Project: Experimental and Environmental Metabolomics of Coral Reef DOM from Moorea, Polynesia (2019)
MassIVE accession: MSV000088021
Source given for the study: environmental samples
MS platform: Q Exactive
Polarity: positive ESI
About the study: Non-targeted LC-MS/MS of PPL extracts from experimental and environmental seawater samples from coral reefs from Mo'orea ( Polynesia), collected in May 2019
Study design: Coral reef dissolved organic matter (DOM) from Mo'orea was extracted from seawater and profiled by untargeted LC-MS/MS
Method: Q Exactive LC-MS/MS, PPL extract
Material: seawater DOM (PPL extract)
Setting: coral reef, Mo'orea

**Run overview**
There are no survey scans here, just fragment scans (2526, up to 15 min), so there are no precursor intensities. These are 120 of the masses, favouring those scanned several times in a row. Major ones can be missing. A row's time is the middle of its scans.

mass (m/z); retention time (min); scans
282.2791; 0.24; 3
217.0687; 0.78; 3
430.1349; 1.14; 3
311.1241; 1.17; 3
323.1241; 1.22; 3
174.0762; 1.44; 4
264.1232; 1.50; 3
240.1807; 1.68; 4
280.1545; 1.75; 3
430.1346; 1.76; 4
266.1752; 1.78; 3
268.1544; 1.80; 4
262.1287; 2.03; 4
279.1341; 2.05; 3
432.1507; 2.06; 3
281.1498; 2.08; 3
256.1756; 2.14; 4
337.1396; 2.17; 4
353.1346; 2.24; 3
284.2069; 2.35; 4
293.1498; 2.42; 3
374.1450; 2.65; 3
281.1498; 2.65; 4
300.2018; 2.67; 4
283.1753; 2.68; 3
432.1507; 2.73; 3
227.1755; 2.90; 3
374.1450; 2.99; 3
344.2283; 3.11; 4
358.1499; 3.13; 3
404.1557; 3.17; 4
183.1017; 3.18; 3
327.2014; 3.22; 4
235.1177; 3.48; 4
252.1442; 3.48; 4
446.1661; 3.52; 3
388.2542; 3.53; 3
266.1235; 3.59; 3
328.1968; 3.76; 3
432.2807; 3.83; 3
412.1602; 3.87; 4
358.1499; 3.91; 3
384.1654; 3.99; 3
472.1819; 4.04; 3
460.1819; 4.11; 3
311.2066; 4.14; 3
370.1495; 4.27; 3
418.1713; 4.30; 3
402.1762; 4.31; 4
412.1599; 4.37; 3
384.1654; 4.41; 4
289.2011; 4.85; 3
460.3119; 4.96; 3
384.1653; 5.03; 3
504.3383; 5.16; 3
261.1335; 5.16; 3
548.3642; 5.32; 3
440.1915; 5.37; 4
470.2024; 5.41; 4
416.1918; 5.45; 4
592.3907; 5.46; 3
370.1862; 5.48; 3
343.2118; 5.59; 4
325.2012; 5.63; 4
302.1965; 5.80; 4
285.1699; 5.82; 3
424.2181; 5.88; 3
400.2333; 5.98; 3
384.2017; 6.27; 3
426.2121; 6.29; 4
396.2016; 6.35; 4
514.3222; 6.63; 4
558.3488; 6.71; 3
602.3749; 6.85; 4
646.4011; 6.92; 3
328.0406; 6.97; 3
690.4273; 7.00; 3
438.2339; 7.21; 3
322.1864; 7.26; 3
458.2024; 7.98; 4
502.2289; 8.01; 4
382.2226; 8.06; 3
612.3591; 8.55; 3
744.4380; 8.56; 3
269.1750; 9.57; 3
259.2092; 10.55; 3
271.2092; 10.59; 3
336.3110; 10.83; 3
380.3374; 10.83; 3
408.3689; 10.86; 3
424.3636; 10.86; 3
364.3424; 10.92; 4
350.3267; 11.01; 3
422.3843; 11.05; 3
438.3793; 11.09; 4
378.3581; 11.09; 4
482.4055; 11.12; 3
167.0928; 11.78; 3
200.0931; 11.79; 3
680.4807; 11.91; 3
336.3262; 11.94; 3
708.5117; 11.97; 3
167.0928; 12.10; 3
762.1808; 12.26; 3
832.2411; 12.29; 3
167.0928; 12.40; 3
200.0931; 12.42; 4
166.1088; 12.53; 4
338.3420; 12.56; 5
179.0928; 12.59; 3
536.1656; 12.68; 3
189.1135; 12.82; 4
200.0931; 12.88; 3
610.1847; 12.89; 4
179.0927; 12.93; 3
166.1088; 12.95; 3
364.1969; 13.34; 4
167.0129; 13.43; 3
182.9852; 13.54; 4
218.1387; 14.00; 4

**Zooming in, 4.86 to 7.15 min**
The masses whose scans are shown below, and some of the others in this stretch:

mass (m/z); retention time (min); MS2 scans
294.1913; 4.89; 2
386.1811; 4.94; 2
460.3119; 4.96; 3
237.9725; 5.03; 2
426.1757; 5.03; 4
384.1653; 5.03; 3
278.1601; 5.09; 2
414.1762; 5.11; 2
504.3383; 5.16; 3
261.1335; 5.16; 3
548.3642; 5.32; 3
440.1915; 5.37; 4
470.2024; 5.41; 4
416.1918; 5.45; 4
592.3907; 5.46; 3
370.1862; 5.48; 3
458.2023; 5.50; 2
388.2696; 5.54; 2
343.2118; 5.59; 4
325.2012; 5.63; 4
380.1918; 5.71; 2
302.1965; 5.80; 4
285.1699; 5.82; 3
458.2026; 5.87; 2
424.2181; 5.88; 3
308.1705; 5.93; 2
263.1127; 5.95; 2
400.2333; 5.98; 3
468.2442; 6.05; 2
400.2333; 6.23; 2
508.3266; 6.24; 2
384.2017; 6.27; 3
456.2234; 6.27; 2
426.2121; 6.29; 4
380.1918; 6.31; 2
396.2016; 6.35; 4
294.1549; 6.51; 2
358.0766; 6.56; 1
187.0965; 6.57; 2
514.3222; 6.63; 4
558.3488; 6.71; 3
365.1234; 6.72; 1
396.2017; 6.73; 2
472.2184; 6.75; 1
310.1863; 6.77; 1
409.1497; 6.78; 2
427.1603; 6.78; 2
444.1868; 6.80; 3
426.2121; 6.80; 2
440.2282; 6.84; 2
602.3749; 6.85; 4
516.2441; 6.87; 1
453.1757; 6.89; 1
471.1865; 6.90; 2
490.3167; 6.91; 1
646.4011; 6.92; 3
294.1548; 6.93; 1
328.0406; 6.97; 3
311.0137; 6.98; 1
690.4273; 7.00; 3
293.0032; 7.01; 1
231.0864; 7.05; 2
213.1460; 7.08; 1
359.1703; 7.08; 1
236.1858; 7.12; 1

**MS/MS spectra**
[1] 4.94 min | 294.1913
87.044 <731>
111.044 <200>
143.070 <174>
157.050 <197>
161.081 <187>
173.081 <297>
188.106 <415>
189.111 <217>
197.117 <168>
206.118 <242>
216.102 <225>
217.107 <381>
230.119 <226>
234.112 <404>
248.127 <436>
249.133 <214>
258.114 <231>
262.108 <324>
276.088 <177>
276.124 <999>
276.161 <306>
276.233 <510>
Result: Ion formula probably C13H28NO6+. This scan alone may not settle the call.

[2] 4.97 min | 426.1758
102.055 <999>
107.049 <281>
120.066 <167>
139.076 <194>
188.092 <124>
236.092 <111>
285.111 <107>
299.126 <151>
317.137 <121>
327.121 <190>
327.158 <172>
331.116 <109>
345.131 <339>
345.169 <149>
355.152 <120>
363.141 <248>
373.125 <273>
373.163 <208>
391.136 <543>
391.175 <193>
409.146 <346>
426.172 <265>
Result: Ion formula probably C20H28NO9+. This scan alone may not settle the call.

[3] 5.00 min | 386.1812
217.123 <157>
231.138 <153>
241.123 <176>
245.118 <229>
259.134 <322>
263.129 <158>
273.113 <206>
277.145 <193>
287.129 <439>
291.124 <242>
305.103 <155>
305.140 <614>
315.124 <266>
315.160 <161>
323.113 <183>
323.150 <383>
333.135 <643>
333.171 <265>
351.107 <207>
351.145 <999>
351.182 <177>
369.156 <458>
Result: Ion C18H28NO8+, likely [M+NH4]+ of C18H24O8; structure open.
Peak formulas, by exact mass:
- m/z 333.135 C18H21O6+
- m/z 323.113 C16H19O7+
- m/z 315.124 C18H19O5+
- m/z 305.140 C17H21O5+
- m/z 305.103 C16H17O6+
- m/z 291.124 C16H19O5+
- m/z 287.129 C17H19O4+
- m/z 277.145 C16H21O4+
- m/z 273.113 C16H17O4+
- m/z 263.129 C15H19O4+
- m/z 259.134 C16H19O3+
- m/z 245.118 C15H17O3+
- m/z 241.123 C16H17O2+
- m/z 231.138 C15H19O2+
- m/z 217.123 C14H17O2+

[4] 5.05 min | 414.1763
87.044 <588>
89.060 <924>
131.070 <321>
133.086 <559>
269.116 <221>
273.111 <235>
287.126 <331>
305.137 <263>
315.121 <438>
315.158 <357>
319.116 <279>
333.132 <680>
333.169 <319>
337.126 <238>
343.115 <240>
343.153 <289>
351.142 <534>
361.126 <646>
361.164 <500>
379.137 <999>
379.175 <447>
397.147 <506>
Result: Composition C19H28NO9+; not identified further. This scan alone may not settle the call.

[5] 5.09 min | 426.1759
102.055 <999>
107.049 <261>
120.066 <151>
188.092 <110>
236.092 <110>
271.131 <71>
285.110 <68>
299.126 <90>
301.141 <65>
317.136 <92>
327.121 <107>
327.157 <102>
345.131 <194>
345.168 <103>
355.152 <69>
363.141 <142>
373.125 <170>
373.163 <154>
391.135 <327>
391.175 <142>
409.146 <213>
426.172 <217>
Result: Ion formula probably C20H28NO9+. This scan alone may not settle the call.

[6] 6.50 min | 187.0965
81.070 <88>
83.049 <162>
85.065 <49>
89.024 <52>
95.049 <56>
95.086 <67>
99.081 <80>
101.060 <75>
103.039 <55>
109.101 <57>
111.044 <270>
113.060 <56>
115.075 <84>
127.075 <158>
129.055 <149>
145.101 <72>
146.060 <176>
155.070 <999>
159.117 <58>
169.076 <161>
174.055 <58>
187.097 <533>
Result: Ion C9H15O4+, likely [M+H]+ of C9H14O4; structure open.
Peak formulas, by exact mass:
- m/z 187.097 C9H15O4+ (precursor)
- m/z 155.070 C8H11O3+
- m/z 129.055 C6H9O3+
- m/z 127.075 C7H11O2+
- m/z 115.075 C6H11O2+
- m/z 113.060 C6H9O2+
- m/z 111.044 C6H7O2+
- m/z 109.101 C8H13+
- m/z 103.039 C4H7O3+
- m/z 101.060 C5H9O2+
- m/z 99.081 C6H11O+
- m/z 95.086 C7H11+
- m/z 95.049 C6H7O+
- m/z 89.024 C3H5O3+
- m/z 85.065 C5H9O+
- m/z 83.049 C5H7O+
- m/z 81.070 C6H9+

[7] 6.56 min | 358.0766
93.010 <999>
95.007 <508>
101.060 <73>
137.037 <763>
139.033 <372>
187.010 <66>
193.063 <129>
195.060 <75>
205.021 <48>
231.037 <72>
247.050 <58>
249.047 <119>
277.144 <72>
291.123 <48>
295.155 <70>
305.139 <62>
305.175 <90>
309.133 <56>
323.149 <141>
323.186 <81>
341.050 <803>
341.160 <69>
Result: Ion formula probably C11H25Cl3NO5+. What was isolated is the M+2 isotope of that ion.

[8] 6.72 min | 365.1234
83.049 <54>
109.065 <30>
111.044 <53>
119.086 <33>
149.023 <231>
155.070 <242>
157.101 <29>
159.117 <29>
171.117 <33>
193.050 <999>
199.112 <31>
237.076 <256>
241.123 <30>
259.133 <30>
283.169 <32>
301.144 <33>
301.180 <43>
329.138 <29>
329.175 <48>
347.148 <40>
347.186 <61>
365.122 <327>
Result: [M+H]+ of C18H20O8; a weak lead is O=C1CCCCC(=O)OCCOC(=O)c2cccc(c2)C(=O)OCCO1 or something close to it.
Peak formulas, by exact mass:
- m/z 365.122 C18H21O8+ (precursor)
- m/z 237.076 C12H13O5+
- m/z 193.050 C10H9O4+
- m/z 155.070 C8H11O3+
- m/z 149.023 C8H5O3+
- m/z 111.044 C6H7O2+
- m/z 83.049 C5H7O+
Possible structures for C18H20O8 [M+H]+ (probability):
- O=C1CCCCC(=O)OCCOC(=O)c2cccc(c2)C(=O)OCCO1: 28%
- O=C1CCCCC(=O)OCCOC(=O)c2ccccc2C(=O)OCCO1 (in silico): 4%
- none of these: 68%

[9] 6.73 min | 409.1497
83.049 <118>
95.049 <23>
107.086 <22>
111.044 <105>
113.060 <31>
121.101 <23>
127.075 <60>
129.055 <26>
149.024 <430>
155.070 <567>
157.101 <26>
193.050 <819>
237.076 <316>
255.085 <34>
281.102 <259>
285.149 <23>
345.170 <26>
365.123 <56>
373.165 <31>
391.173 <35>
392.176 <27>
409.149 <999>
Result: [M+H]+ of C20H24O9; a weak lead is O=C1CCCCC(=O)OCCOC(=O)c2ccccc2C(=O)OCCOCCO1 or something close to it. Class: Carboxylic acids and derivatives.
Peak formulas, by exact mass:
- m/z 409.149 C20H25O9+ (precursor)
- m/z 365.123 C18H21O8+
- m/z 281.102 C14H17O6+
- m/z 237.076 C12H13O5+
- m/z 193.050 C10H9O4+
- m/z 155.070 C8H11O3+
- m/z 149.024 C8H5O3+
- m/z 127.075 C7H11O2+
- m/z 111.044 C6H7O2+
- m/z 83.049 C5H7O+
Possible structures for C20H24O9 [M+H]+ (probability):
- O=C1CCCCC(=O)OCCOC(=O)c2ccccc2C(=O)OCCOCCO1: 9%
- O=C1CCCCC(=O)OCCOC(=O)c2cccc(c2)C(=O)OCCOCCO1: 9%
- none of these: 82%

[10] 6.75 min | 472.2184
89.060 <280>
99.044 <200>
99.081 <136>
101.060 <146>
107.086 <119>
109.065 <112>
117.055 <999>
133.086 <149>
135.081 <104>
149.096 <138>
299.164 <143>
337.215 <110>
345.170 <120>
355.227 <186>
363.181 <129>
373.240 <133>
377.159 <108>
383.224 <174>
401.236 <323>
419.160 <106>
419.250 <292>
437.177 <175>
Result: Ion C22H34NO10+, likely [M+NH4]+ of C22H30O10; structure open.
Peak formulas, by exact mass:
- m/z 377.159 C20H25O7+
- m/z 363.181 C20H27O6+
- m/z 345.170 C20H25O5+
- m/z 299.164 C19H23O3+
- m/z 149.096 C10H13O+
- m/z 135.081 C9H11O+
- m/z 133.086 C6H13O3+
- m/z 117.055 C5H9O3+
- m/z 109.065 C7H9O+
- m/z 107.086 C8H11+
- m/z 101.060 C5H9O2+
- m/z 99.081 C6H11O+
- m/z 99.044 C5H7O2+
- m/z 89.060 C4H9O2+

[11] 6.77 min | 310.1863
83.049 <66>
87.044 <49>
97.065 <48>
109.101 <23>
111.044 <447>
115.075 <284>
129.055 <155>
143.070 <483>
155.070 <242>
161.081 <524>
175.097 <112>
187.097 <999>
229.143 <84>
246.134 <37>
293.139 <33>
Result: Ion formula probably C13H28NO7+.
Peak formulas, by exact mass:
- m/z 229.143 C12H21O4+
- m/z 175.097 C8H15O4+
- m/z 161.081 C7H13O4+
- m/z 155.070 C8H11O3+
- m/z 143.070 C7H11O3+
- m/z 129.055 C6H9O3+
- m/z 115.075 C6H11O2+
- m/z 111.044 C6H7O2+
- m/z 97.065 C6H9O+
- m/z 87.044 C4H7O2+
- m/z 83.049 C5H7O+

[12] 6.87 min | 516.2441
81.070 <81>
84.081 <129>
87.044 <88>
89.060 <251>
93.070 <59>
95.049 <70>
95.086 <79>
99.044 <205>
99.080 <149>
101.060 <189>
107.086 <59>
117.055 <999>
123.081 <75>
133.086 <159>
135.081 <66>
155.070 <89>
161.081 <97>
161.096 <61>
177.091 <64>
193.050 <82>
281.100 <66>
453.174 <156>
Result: Ion C24H38NO11+, likely [M+NH4]+ of C24H34O11; structure open.
Peak formulas, by exact mass:
- m/z 193.050 C10H9O4+
- m/z 177.091 C11H13O2+
- m/z 161.096 C11H13O+
- m/z 161.081 C7H13O4+
- m/z 155.070 C8H11O3+
- m/z 135.081 C9H11O+
- m/z 133.086 C6H13O3+
- m/z 123.081 C8H11O+
- m/z 117.055 C5H9O3+
- m/z 107.086 C8H11+
- m/z 101.060 C5H9O2+
- m/z 99.080 C6H11O+
- m/z 99.044 C5H7O2+
- m/z 95.086 C7H11+
- m/z 95.049 C6H7O+
- m/z 93.070 C7H9+
- m/z 89.060 C4H9O2+
- m/z 87.044 C4H7O2+
- m/z 81.070 C6H9+

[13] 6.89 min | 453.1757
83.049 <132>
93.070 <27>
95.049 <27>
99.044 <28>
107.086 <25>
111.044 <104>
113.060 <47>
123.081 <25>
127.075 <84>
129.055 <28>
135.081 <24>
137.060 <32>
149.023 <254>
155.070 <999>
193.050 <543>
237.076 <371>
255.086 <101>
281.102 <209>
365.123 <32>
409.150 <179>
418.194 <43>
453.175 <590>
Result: Ion formula probably C22H29O10+. Class: Carboxylic acids and derivatives.
Peak formulas, by exact mass:
- m/z 453.175 C22H29O10+ (precursor)
- m/z 409.150 C20H25O9+
- m/z 281.102 C14H17O6+
- m/z 255.086 C12H15O6+
- m/z 237.076 C12H13O5+
- m/z 193.050 C10H9O4+
- m/z 155.070 C8H11O3+
- m/z 149.023 C8H5O3+
- m/z 127.075 C7H11O2+
- m/z 113.060 C6H9O2+
- m/z 111.044 C6H7O2+
- m/z 83.049 C5H7O+

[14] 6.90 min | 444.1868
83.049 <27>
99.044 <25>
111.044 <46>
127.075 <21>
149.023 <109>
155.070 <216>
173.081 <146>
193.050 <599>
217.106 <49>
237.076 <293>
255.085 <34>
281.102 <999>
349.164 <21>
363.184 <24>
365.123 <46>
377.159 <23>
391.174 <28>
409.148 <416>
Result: Ion C20H30NO10+, likely [M+NH4]+ of C20H26O10; structure open.
Peak formulas, by exact mass:
- m/z 365.123 C18H21O8+
- m/z 281.102 C14H17O6+
- m/z 237.076 C12H13O5+
- m/z 217.106 C10H17O5+
- m/z 193.050 C10H9O4+
- m/z 173.081 C8H13O4+
- m/z 155.070 C8H11O3+
- m/z 149.023 C8H5O3+
- m/z 111.044 C6H7O2+

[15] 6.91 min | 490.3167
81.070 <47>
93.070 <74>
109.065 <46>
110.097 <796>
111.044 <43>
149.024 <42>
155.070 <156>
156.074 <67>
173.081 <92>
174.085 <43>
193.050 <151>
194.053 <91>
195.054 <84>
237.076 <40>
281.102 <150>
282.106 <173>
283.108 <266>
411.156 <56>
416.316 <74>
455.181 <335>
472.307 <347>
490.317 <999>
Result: Composition C28H44NO6+; not identified further. This scan alone may not settle the call.
Peak formulas, by exact mass:
- m/z 490.317 C28H44NO6+ (precursor)
- m/z 472.307 C28H42NO5+
- m/z 416.316 C26H42NO3+
- m/z 281.102 C14H17O6+
- m/z 237.076 C12H13O5+
- m/z 193.050 C10H9O4+
- m/z 173.081 C8H13O4+
- m/z 155.070 C8H11O3+
- m/z 149.024 C8H5O3+
- m/z 111.044 C6H7O2+
- m/z 110.097 C7H12N+
- m/z 109.065 C7H9O+
- m/z 93.070 C7H9+
- m/z 81.070 C6H9+
Possible structures for C28H43NO6 [M+H]+ (probability):
- Borrelidin, CC1CC(C)CC(C)C(O)C(C#N)=CC=CCC(C2CCCC2C(=O)O)OC(=O)CC(O)C(C)C1: 13%
- none of these: 87%

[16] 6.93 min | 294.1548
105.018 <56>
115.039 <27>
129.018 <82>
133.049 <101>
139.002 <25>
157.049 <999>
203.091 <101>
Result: Likely Triethyl citrate, CCOC(=O)CC(O)(CC(=O)OCC)C(=O)OCC (C12H20O7, [M+NH4]+). Class: Carboxylic acids and derivatives.
Peak formulas, by exact mass:
- m/z 203.091 C9H15O5+
- m/z 157.049 C7H9O4+
- m/z 133.049 C5H9O4+
- m/z 129.018 C5H5O4+
- m/z 105.018 C3H5O4+
Possible structures for C12H20O7 [M+NH4]+ (probability):
- Triethyl citrate, CCOC(=O)CC(O)(CC(=O)OCC)C(=O)OCC: 88%
- none of these: 12%

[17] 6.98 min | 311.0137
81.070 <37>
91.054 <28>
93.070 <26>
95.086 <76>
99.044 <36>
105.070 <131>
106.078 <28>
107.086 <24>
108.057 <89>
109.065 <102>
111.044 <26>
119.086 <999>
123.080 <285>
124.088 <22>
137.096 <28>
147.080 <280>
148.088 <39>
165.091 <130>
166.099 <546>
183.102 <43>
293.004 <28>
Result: Small ions: 109.065 C7H9O+, 105.070 C8H9+, 95.086 C7H11+. No formula scored well. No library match.

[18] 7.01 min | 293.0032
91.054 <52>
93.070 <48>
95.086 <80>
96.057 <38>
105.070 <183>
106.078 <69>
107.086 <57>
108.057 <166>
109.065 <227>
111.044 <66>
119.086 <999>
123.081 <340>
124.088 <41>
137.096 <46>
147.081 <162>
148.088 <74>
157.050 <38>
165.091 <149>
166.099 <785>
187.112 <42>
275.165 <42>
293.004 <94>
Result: Small ions: 91.054 C7H7+. No formula scored well. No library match.

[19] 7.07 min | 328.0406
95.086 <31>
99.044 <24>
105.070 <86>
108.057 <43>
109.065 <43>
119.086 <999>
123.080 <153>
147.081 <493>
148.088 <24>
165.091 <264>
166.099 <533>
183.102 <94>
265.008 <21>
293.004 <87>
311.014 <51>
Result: Small ions: 123.080 C8H11O+, 119.086 C9H11+, 105.070 C8H9+. Ranked ion formulas (unconfirmed): C14H15ClNO4S+, score 0.44. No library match.

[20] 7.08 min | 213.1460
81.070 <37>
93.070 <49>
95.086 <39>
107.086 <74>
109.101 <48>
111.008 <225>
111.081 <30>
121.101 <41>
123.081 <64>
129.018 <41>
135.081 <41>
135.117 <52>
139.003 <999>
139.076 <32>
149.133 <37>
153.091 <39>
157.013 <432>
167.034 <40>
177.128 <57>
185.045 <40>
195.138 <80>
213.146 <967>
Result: No formula scored well. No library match.

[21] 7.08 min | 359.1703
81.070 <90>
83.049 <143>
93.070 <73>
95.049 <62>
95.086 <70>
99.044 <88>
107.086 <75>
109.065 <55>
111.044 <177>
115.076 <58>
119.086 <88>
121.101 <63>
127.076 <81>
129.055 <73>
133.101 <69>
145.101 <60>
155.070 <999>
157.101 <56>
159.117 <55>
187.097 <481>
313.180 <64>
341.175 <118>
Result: Ion formula probably C17H27O8+.
Peak formulas, by exact mass:
- m/z 187.097 C9H15O4+
- m/z 159.117 C12H15+
- m/z 157.101 C12H13+
- m/z 155.070 C8H11O3+
- m/z 145.101 C11H13+
- m/z 133.101 C10H13+
- m/z 129.055 C6H9O3+
- m/z 127.076 C7H11O2+
- m/z 121.101 C9H13+
- m/z 119.086 C9H11+
- m/z 115.076 C6H11O2+
- m/z 111.044 C6H7O2+
- m/z 109.065 C7H9O+
- m/z 107.086 C8H11+
- m/z 99.044 C5H7O2+
- m/z 95.086 C7H11+
- m/z 95.049 C6H7O+
- m/z 93.070 C7H9+
- m/z 83.049 C5H7O+
- m/z 81.070 C6H9+

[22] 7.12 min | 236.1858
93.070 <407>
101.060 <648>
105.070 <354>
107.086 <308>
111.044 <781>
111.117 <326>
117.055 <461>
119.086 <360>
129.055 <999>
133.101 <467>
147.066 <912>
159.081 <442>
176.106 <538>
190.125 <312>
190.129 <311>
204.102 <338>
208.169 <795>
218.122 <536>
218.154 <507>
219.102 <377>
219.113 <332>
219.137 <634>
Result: Composition C11H26NO4+; not identified further. This scan alone may not settle the call.

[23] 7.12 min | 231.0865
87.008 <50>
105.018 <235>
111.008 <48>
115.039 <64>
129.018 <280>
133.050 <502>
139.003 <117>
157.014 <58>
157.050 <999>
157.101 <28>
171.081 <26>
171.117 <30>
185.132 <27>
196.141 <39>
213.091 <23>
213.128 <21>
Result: Ion C10H15O6+, likely [M+H]+ of C10H14O6; structure open.
Peak formulas, by exact mass:
- m/z 157.050 C7H9O4+
- m/z 157.014 C6H5O5+
- m/z 133.050 C5H9O4+
- m/z 129.018 C5H5O4+
- m/z 115.039 C5H7O3+
- m/z 111.008 C5H3O3+
- m/z 105.018 C3H5O4+
- m/z 87.008 C3H3O3+
Possible structures (probability):
- 5-ethoxy-3-ethoxycarbonyl-3-hydroxy-5-oxopentanoic acid, CCOC(=O)CC(O)(CC(=O)O)C(=O)OCC as [M+H-H2O]+: 7%
- CCOC(=O)CC(=O)CC(=O)C(=O)OCC as [M+H]+ (in silico): 6%
- CCOC(=O)CC(O)(CC(=O)OCC)C(=O)O as [M+H-H2O]+: 5%
- none of these: 82%

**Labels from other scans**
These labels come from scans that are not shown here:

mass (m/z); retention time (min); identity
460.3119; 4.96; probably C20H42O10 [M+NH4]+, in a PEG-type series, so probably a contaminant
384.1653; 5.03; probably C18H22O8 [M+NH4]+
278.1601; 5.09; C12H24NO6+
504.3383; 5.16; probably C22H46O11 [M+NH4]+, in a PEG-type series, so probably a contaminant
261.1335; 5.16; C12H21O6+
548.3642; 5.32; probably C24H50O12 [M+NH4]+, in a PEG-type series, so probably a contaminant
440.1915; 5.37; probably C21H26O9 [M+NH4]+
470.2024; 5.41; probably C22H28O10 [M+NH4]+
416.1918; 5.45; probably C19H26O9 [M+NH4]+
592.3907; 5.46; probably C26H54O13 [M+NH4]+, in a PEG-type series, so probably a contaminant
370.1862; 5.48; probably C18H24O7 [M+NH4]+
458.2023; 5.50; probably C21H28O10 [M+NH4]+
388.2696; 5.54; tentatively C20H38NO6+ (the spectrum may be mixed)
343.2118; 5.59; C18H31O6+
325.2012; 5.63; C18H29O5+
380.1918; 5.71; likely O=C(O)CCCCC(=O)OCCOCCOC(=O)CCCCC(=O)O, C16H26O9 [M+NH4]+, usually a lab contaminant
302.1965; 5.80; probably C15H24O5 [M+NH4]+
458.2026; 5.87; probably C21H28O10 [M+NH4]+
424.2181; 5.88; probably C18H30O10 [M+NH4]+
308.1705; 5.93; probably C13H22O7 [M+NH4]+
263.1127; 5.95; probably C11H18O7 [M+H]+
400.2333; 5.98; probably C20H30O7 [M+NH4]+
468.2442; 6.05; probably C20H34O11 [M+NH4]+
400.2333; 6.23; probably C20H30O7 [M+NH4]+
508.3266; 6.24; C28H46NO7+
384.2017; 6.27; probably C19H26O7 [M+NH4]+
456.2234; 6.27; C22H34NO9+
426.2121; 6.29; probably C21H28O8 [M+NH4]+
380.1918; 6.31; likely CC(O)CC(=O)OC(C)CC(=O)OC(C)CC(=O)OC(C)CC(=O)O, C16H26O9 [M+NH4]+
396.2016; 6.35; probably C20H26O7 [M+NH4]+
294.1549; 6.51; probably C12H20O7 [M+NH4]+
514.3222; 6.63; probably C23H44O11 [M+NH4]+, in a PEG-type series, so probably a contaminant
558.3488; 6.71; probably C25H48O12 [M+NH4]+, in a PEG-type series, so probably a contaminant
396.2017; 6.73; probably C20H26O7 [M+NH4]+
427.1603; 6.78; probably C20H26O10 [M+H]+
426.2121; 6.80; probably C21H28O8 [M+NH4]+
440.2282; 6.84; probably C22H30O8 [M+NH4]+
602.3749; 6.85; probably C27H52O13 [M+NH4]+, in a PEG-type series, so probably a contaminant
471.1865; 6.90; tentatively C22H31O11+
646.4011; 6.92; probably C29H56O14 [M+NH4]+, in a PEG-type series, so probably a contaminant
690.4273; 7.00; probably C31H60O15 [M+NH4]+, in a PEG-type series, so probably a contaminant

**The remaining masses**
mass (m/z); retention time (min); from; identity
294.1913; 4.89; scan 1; tentatively C13H28NO6+
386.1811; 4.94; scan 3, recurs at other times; probably C18H24O8 [M+NH4]+ (perhaps background, or a peak's tail)
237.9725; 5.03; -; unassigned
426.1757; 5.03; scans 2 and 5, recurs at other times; tentatively C20H28NO9+ (perhaps background, or a peak's tail)
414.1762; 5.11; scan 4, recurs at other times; probably C19H28NO9+ (perhaps background, or a peak's tail)
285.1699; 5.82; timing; probably [M+H]+ of the molecule that gives 302.1965 (C15H24O5)
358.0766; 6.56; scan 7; perhaps an isotope peak of C11H25Cl3NO5+
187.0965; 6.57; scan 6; probably C9H14O4 [M+H]+
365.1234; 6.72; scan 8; tentatively O=C1CCCCC(=O)OCCOC(=O)c2cccc(c2)C(=O)OCCO1 or an isomer, C18H20O8 [M+H]+, usually a lab contaminant
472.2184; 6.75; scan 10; probably C22H30O10 [M+NH4]+
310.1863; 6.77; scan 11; tentatively C13H28NO7+
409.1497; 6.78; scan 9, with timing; tentatively O=C1CCCCC(=O)OCCOC(=O)c2ccccc2C(=O)OCCOCCO1 or an isomer, C20H24O9 [M+H]+, usually a lab contaminant, though it may just be [M+H-H2O]+ of the molecule that gives 427.1603 (C20H26O10)
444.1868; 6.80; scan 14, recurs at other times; probably C20H26O10 [M+NH4]+ (perhaps background, or a peak's tail)
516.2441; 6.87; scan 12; probably C24H34O11 [M+NH4]+
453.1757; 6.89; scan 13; tentatively C22H29O10+
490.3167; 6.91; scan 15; probably C28H44NO6+
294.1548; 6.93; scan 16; likely Triethyl citrate, C12H20O7 [M+NH4]+, usually a lab contaminant
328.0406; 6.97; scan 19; unassigned
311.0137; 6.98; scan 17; unassigned
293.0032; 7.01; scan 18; unassigned
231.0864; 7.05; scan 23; probably C10H14O6 [M+H]+
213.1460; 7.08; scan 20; unassigned
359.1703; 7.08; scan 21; tentatively C17H27O8+
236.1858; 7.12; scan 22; probably C11H26NO4+

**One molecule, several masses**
- At 5.80 min, 2 masses probably come from one molecule, C15H24O5: 302.1965 [M+NH4]+ and 285.1699 [M+H]+.